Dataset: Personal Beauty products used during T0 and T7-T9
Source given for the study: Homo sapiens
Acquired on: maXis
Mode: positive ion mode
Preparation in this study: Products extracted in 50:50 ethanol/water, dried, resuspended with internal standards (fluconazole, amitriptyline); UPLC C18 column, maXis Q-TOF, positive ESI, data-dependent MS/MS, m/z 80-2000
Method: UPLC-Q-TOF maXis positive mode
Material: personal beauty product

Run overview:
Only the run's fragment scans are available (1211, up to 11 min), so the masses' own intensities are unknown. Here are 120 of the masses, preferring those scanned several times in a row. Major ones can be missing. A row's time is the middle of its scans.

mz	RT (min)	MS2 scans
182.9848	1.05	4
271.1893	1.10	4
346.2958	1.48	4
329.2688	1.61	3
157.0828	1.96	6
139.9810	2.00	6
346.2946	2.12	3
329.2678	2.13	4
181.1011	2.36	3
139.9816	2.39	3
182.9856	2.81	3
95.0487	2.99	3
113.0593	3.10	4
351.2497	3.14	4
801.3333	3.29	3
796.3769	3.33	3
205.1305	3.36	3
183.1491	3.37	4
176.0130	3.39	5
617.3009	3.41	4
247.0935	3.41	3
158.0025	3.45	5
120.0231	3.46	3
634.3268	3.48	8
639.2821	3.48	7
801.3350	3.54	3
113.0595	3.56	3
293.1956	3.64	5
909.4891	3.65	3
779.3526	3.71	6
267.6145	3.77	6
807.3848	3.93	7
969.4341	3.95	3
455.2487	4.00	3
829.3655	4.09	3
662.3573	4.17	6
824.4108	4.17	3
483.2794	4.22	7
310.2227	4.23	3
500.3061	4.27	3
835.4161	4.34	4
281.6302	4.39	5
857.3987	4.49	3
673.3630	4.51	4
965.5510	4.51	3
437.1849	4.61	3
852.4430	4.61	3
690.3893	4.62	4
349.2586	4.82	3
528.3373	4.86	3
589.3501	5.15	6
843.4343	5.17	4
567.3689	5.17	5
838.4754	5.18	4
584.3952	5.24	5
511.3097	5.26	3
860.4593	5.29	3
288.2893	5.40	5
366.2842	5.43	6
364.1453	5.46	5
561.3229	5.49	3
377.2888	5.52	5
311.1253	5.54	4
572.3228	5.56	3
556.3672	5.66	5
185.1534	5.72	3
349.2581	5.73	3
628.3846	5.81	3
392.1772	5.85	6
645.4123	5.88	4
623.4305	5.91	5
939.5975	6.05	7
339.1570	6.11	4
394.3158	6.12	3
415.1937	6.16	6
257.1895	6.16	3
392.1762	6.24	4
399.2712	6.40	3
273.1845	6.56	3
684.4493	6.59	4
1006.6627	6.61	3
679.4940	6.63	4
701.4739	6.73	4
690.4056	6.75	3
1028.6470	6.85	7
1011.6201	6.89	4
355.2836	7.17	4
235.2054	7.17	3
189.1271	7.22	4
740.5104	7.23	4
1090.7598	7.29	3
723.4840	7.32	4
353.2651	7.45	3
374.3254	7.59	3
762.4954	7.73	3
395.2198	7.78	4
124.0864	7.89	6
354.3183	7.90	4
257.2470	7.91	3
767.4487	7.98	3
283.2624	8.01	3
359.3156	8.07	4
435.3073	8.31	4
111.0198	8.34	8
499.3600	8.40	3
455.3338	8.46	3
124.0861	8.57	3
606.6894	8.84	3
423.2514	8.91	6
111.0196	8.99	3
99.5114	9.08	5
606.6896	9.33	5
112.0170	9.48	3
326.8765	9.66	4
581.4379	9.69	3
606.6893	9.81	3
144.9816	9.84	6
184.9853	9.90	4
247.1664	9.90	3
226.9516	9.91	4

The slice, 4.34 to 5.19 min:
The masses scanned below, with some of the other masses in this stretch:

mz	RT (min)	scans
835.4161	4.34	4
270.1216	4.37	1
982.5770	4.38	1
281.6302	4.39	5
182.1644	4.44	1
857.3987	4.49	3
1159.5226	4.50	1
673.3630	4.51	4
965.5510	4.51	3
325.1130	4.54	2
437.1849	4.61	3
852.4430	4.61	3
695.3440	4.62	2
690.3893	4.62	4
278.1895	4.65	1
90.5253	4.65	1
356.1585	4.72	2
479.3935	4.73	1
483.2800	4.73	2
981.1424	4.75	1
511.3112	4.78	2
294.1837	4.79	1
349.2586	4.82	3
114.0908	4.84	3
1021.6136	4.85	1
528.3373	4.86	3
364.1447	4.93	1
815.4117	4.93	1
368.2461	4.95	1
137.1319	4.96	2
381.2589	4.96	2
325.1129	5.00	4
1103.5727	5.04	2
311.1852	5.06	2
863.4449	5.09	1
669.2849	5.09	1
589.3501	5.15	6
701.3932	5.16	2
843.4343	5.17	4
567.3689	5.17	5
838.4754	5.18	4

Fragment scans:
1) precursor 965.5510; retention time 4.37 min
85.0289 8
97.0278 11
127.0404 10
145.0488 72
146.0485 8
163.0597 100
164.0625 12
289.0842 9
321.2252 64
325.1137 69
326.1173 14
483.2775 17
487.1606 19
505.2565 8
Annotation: Ion C44H85O22+, likely [2M+H]+ of C22H42O11; structure open. Another ion of the same compound would help confirm this.
Assigned peaks:
  m/z 85.0289 C4H5O2+
  m/z 97.0278 C5H5O2+
  m/z 145.0488 C6H9O4+
  m/z 163.0597 C6H11O5+
  m/z 289.0842 C19H13O3+
  m/z 321.2252 C16H33O6+
  m/z 325.1137 C12H21O10+
  m/z 487.1606 C25H27O10+

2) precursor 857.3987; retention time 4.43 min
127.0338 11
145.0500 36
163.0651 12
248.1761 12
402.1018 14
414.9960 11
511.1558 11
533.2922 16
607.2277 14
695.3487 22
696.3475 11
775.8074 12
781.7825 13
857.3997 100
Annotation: Losses from the precursor: C6H10O5 to 695.3487, C12H20O10 to 533.2922.

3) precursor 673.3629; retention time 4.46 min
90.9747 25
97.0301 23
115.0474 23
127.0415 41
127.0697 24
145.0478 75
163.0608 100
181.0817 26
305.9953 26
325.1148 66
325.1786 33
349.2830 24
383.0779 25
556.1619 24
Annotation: Tentative composition C30H57O16+. A better scan would help confirm this. Some main peaks are unassigned, so the spectrum may be mixed.

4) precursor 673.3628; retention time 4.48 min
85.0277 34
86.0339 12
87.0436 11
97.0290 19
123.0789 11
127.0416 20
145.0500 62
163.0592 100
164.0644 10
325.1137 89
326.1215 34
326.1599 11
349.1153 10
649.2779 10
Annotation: Tentative composition C30H57O16+.
Assigned peaks:
  m/z 85.0277 C4H5O2+
  m/z 87.0436 C4H7O2+
  m/z 97.0290 C5H5O2+
  m/z 123.0789 C8H11O+
  m/z 145.0500 C6H9O4+
  m/z 163.0592 C6H11O5+
  m/z 325.1137 C12H21O10+
  m/z 349.1153 C14H21O10+

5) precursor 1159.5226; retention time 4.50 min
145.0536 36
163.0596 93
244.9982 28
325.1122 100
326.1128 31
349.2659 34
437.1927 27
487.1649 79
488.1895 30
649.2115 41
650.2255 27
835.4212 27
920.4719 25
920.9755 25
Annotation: Tentative composition C48H87O31+.

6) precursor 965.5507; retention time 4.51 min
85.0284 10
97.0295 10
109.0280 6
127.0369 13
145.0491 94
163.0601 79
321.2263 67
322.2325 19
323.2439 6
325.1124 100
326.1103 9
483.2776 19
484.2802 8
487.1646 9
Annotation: Ion C44H85O22+, likely [2M+H]+ of C22H42O11; structure open. Another ion of the same compound would help confirm this.
Assigned peaks:
  m/z 85.0284 C4H5O2+
  m/z 97.0295 C5H5O2+
  m/z 109.0280 C6H5O2+
  m/z 145.0491 C6H9O4+
  m/z 163.0601 C6H11O5+
  m/z 321.2263 C16H33O6+
  m/z 323.2439 C16H35O6+
  m/z 325.1124 C12H21O10+

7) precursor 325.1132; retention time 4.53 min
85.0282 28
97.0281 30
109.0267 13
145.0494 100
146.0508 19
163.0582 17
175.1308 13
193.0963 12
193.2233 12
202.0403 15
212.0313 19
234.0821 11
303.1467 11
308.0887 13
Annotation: The ion is C12H21O10+.
Assigned peaks:
  m/z 85.0282 C4H5O2+
  m/z 97.0281 C5H5O2+
  m/z 145.0494 C6H9O4+

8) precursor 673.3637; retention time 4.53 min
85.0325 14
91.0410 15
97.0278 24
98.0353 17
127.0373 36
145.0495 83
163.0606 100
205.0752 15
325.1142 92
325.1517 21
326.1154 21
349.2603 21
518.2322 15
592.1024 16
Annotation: Tentative composition C30H57O16+.
Candidates for C30H56O16 [M+H]+, with the chance of each:
  CCCCCCCCCCCCOC1OC(CO)C(OC2OC(CO)C(OC3OC(CO)C(O)C(O)C3O)C(O)C2O)C(O)C1O: 6%
  CCCCCCCCCCCCC(=O)C(O)C(O)C(O)C(O)COC1OC(COC2OC(CO)C(O)C(O)C2O)C(O)C(O)C1O: 5%
  not listed: 89%
Assigned peaks:
  m/z 97.0278 C5H5O2+
  m/z 145.0495 C6H9O4+
  m/z 163.0606 C6H11O5+
  m/z 325.1142 C12H21O10+
  m/z 325.1517 C13H25O9+
  m/z 349.2603 C18H37O6+

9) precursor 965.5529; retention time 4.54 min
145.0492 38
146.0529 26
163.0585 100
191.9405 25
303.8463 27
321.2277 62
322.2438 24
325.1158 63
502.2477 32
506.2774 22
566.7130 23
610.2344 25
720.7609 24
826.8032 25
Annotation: Tentative composition C44H85O22+. Another ion of the same compound would help confirm this.

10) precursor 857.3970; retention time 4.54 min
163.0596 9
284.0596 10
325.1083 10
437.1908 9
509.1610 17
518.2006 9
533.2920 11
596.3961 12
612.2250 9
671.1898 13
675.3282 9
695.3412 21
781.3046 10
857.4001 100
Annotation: Losses from the precursor: C6H10O5 to 695.3412, C12H20O10 to 533.2920.

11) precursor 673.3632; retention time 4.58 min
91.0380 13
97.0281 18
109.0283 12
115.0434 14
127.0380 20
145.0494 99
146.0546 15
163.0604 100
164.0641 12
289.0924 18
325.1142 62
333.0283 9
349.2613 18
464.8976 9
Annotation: Tentative composition C30H57O16+.
Candidates for C30H56O16 [M+H]+, with the chance of each:
  CCCCCCCCCCCCOC1OC(CO)C(OC2OC(CO)C(OC3OC(CO)C(O)C(O)C3O)C(O)C2O)C(O)C1O: 10%
  CCCCCCCCCCCCC(=O)C(O)C(O)C(O)C(O)COC1OC(COC2OC(CO)C(O)C(O)C2O)C(O)C(O)C1O: 3%
  CCCCCCCCCCCCOC1OC(CO)C(O)C(OC2OC(CO)C(O)C(OC3OC(CO)C(O)C(O)C3O)C2O)C1O: 3%
  CCCCCCCCCCCCOC1C(OCC(O)C(O)C(O)C(O)C=O)OC(COC2OC(CO)C(O)C(O)C2O)C(O)C1O: 3%
  not listed: 81%
Assigned peaks:
  m/z 91.0380 C3H7O3+
  m/z 97.0281 C5H5O2+
  m/z 109.0283 C6H5O2+
  m/z 127.0380 C6H7O3+
  m/z 145.0494 C6H9O4+
  m/z 163.0604 C6H11O5+
  m/z 289.0924 C12H17O8+
  m/z 325.1142 C12H21O10+
  m/z 333.0283 C8H13O14+
  m/z 349.2613 C18H37O6+

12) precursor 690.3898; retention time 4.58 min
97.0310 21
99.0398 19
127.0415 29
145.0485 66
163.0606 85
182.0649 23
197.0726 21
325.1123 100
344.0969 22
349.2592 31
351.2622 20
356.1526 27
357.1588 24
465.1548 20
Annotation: Tentative composition C30H60NO16+. Another ion of the same compound would help confirm this.
Assigned peaks:
  m/z 145.0485 C6H9O4+
  m/z 163.0606 C6H11O5+
  m/z 182.0649 C5H12NO6+
  m/z 325.1123 C12H21O10+
  m/z 344.0969 C14H18NO9+
  m/z 349.2592 C18H37O6+
  m/z 356.1526 C13H26NO10+

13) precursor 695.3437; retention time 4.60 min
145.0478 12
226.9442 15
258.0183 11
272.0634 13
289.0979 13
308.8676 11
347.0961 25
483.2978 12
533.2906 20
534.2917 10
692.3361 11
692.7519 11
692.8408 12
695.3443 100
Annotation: Tentative composition C30H56NaO16+. Another ion of the same compound would help confirm this.
Assigned peaks:
  m/z 145.0478 C4H10NaO4+
  m/z 533.2906 C24H46NaO11+
  m/z 695.3443 precursor

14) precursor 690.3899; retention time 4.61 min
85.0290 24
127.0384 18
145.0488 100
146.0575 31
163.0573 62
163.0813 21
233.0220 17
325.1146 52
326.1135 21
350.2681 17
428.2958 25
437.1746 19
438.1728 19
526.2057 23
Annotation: Tentative composition C30H60NO16+. Another ion of the same compound would help confirm this.
Assigned peaks:
  m/z 85.0290 C4H5O2+
  m/z 127.0384 C6H7O3+
  m/z 145.0488 C6H9O4+
  m/z 325.1146 C12H21O10+
  m/z 350.2681 C21H36NO3+

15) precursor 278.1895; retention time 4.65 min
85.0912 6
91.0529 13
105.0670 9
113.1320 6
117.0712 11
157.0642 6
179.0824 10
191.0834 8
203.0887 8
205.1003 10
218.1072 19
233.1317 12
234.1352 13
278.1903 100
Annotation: The ion is C20H24N+.

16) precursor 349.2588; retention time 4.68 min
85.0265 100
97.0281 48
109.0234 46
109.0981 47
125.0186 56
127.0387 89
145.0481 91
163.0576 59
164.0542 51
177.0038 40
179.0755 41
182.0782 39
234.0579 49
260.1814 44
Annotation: Tentative composition C18H37O6+. Some main peaks are unassigned, so the spectrum may be mixed.

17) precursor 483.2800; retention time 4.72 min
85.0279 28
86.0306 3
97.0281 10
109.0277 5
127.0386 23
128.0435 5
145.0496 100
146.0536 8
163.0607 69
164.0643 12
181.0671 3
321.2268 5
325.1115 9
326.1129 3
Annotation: Ion C22H43O11+, likely [M+H]+ of C22H42O11; structure open. Likely class: Fatty Acyls.
Assigned peaks:
  m/z 85.0279 C4H5O2+
  m/z 97.0281 C5H5O2+
  m/z 109.0277 C6H5O2+
  m/z 127.0386 C6H7O3+
  m/z 145.0496 C6H9O4+
  m/z 163.0607 C6H11O5+
  m/z 321.2268 C16H33O6+
  m/z 325.1115 C12H21O10+

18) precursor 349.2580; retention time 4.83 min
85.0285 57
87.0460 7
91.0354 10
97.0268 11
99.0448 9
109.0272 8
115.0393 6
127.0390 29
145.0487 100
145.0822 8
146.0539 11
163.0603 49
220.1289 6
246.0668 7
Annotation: The ion is C18H37O6+. Possibly formed in the source.
Assigned peaks:
  m/z 85.0285 C4H5O2+
  m/z 99.0448 C5H7O2+
  m/z 109.0272 C6H5O2+
  m/z 115.0393 C5H7O3+
  m/z 127.0390 C6H7O3+
  m/z 145.0487 C6H9O4+
  m/z 163.0603 C6H11O5+

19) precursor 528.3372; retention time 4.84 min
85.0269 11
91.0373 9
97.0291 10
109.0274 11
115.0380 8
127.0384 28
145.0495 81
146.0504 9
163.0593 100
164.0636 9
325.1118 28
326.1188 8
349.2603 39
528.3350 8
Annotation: Ion C24H50NO11+, likely [M+NH4]+ of C24H46O11; structure open.
Candidates for C24H46O11 [M+NH4]+, with the chance of each:
  CCCCCCCCCCCCOC1OC(COC2OC(CO)C(O)C(O)C2O)C(O)C(O)C1O: 15%
  CCCCCCCCCCCCOC1OC(CO)C(OC2OC(CO)C(O)C(O)C2O)C(O)C1O: 12%
  not listed: 73%
Assigned peaks:
  m/z 85.0269 C4H5O2+
  m/z 97.0291 C5H5O2+
  m/z 109.0274 C6H5O2+
  m/z 115.0380 C5H7O3+
  m/z 127.0384 C6H7O3+
  m/z 145.0495 C6H9O4+
  m/z 163.0593 C6H11O5+
  m/z 349.2603 C18H37O6+
  m/z 528.3350 precursor

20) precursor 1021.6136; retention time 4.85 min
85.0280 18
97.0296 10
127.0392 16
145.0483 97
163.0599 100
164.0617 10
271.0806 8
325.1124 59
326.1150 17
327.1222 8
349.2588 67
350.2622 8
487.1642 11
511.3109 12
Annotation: Comes out with scan 19, and the two masses fit one molecule, C24H46O11, as [M+NH4]+ there and [2M+H]+ here. So this ion is probably C48H93O22+.
Assigned peaks:
  m/z 85.0280 C4H5O2+
  m/z 97.0296 C5H5O2+
  m/z 127.0392 C6H7O3+
  m/z 145.0483 C6H9O4+
  m/z 163.0599 C6H11O5+
  m/z 271.0806 C12H15O7+
  m/z 325.1124 C12H21O10+
  m/z 327.1222 C19H19O5+
  m/z 349.2588 C18H37O6+
  m/z 487.1642 C18H31O15+
  m/z 511.3109 C24H47O11+

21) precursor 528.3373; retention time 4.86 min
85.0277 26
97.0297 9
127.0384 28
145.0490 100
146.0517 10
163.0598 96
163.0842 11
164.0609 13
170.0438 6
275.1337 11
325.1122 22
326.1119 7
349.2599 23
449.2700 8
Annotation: Ion C24H50NO11+, likely [M+NH4]+ of C24H46O11; structure open.
Candidates for C24H46O11 [M+NH4]+, with the chance of each:
  CCCCCCCCCCCCOC1OC(COC2OC(CO)C(O)C(O)C2O)C(O)C(O)C1O: 7%
  CCCCCCCCCCCCOC1OC(CO)C(OC2OC(CO)C(O)C(O)C2O)C(O)C1O: 6%
  not listed: 87%
Assigned peaks:
  m/z 85.0277 C4H5O2+
  m/z 97.0297 C5H5O2+
  m/z 127.0384 C6H7O3+
  m/z 145.0490 C6H9O4+
  m/z 163.0598 C6H11O5+
  m/z 170.0438 C7H8NO4+
  m/z 349.2599 C18H37O6+

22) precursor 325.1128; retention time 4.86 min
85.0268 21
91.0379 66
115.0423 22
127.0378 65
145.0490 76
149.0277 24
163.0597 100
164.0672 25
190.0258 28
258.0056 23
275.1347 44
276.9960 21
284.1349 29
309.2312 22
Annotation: The ion is C12H21O10+. Possibly formed in the source. Some main peaks are unassigned, so the spectrum may be mixed.

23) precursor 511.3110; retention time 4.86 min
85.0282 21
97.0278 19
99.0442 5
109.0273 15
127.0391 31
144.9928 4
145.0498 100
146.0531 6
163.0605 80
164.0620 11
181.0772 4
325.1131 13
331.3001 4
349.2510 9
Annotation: Appears at about the same time as scan 19, and the two masses fit one molecule, C24H46O11, as [M+NH4]+ there and [M+H]+ here. [M+H]+ of C24H46O11; a weak lead is CCCCCCCCCCCCOC1OC(CO)C(OC2OC(CO)C(O)C(O)C2O)C(O)C1O or something close to it.
Candidates for C24H46O11 [M+H]+, with the chance of each:
  CCCCCCCCCCCCOC1OC(CO)C(OC2OC(CO)C(O)C(O)C2O)C(O)C1O: 28%
  CCCCCCCCCCCCOC1OC(COC2OC(CO)C(O)C(O)C2O)C(O)C(O)C1O: 16%
  CCCCCCCCCCCCOC1OC(CO)C(O)C(O)C1OC1OC(CO)C(O)C(O)C1O: 4%
  not listed: 52%
Assigned peaks:
  m/z 85.0282 C4H5O2+
  m/z 97.0278 C5H5O2+
  m/z 99.0442 C5H7O2+
  m/z 109.0273 C6H5O2+
  m/z 127.0391 C6H7O3+
  m/z 145.0498 C6H9O4+
  m/z 163.0605 C6H11O5+
  m/z 325.1131 C12H21O10+
  m/z 331.3001 C23H39O+

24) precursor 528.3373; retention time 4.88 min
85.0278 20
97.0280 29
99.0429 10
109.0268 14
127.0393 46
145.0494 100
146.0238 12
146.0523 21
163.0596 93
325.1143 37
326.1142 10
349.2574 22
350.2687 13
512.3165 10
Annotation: Comes out with scan 23, and the two masses fit one molecule, C24H46O11, as [M+H]+ there and [M+NH4]+ here. Likely CCCCCCCCCCCCOC1OC(CO)C(OC2OC(CO)C(O)C(O)C2O)C(O)C1O or a close isomer (C24H46O11, [M+NH4]+).
Candidates for C24H46O11 [M+NH4]+, with the chance of each:
  CCCCCCCCCCCCOC1OC(CO)C(OC2OC(CO)C(O)C(O)C2O)C(O)C1O: 27%
  CCCCCCCCCCCCOC1OC(CO)C(O)C(O)C1OC1OC(CO)C(O)C(O)C1O: 4%
  CCCCCCCCC(CCC)OC1OC(CO)C(OC2OC(CO)C(O)C(O)C2O)C(O)C1O: 3%
  CCCCCCCCCCCCOC1OC(COC2OC(CO)C(O)C(O)C2O)C(O)C(O)C1O: 3%
  not listed: 63%
Assigned peaks:
  m/z 85.0278 C4H5O2+
  m/z 97.0280 C5H5O2+
  m/z 99.0429 C5H7O2+
  m/z 127.0393 C6H7O3+
  m/z 145.0494 C6H9O4+
  m/z 163.0596 C6H11O5+
  m/z 349.2574 C18H37O6+
  m/z 350.2687 C21H36NO3+

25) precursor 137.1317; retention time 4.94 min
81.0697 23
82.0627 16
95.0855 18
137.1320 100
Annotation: The ion is C10H17+.
Assigned peaks:
  m/z 81.0697 C6H9+ (loss of C4H8)
  m/z 95.0855 C7H11+ (loss of C3H6)
  m/z 137.1320 precursor

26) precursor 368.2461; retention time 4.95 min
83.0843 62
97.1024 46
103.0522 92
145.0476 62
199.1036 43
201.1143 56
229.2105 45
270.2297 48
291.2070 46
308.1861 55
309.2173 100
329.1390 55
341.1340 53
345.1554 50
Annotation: Small ions: 97.1024 C7H13+, 83.0843 C6H11+.

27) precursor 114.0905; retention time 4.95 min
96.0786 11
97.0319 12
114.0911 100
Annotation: The ion is C6H12NO+. A better scan would help confirm this.

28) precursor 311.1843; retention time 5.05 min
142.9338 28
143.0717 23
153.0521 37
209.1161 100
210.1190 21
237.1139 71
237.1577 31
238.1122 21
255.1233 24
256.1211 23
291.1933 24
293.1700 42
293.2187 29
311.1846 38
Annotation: Tentative composition C17H27O5+. This spectrum alone may not be enough to confirm it.

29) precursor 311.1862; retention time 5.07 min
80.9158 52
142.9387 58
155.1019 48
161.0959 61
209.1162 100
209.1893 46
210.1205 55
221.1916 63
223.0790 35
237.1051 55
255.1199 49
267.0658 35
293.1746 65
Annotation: Tentative composition C17H27O5+. This spectrum alone may not be enough to confirm it.

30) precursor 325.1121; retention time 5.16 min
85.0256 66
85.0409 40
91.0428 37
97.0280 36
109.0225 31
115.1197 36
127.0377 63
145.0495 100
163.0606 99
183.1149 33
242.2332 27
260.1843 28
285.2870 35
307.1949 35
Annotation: The ion is C12H21O10+. Some main peaks are unassigned, so the spectrum may be mixed.

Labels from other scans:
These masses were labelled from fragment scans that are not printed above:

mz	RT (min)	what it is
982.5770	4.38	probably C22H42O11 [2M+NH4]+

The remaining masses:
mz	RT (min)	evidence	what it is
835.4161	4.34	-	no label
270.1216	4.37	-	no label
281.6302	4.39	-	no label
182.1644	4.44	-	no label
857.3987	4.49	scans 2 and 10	no label
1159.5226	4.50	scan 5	tentatively C48H87O31+
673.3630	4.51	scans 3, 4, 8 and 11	tentatively C30H57O16+ (the spectrum may be mixed)
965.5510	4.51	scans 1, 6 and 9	probably C22H42O11 [2M+H]+
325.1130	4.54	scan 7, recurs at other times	C12H21O10+ (perhaps background, or a peak's tail)
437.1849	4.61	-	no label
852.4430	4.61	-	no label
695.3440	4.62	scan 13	tentatively C30H56NaO16+
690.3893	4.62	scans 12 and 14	tentatively C30H60NO16+
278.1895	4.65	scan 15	probably C20H24N+
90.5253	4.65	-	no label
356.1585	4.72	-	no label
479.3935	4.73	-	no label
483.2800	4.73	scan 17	probably C22H42O11 [M+H]+
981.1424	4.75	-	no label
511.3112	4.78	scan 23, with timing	probably [M+H]+ of the molecule that gives 528.3373 (C24H46O11), usually a lab contaminant
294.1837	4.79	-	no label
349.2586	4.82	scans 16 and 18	tentatively C18H37O6+ (the spectrum may be mixed)
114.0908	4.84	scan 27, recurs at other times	probably C6H12NO+ (perhaps background, or a peak's tail)
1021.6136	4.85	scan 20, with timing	probably [2M+H]+ of the molecule that gives 528.3373 (C24H46O11), usually a lab contaminant
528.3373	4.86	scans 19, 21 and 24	likely CCCCCCCCCCCCOC1OC(CO)C(OC2OC(CO)C(O)C(O)C2O)C(O)C1O or an isomer, C24H46O11 [M+NH4]+, usually a lab contaminant
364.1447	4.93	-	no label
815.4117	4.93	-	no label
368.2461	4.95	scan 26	no label
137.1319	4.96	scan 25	C10H17+
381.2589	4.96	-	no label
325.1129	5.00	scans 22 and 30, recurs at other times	probably C12H21O10+ (the spectrum may be mixed) (perhaps background, or a peak's tail)
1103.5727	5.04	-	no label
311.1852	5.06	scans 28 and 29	tentatively C17H27O5+
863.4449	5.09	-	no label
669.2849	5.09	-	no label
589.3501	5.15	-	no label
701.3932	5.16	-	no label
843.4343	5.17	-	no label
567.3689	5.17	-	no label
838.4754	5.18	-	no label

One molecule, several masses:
- At 4.86 min, 3 masses probably come from one molecule, likely CCCCCCCCCCCCOC1OC(CO)C(OC2OC(CO)C(O)C(O)C2O)C(O)C1O or an isomer (C24H46O11), usually a lab contaminant: 528.3373 [M+NH4]+, 511.3112 [M+H]+ and 1021.6136 [2M+H]+.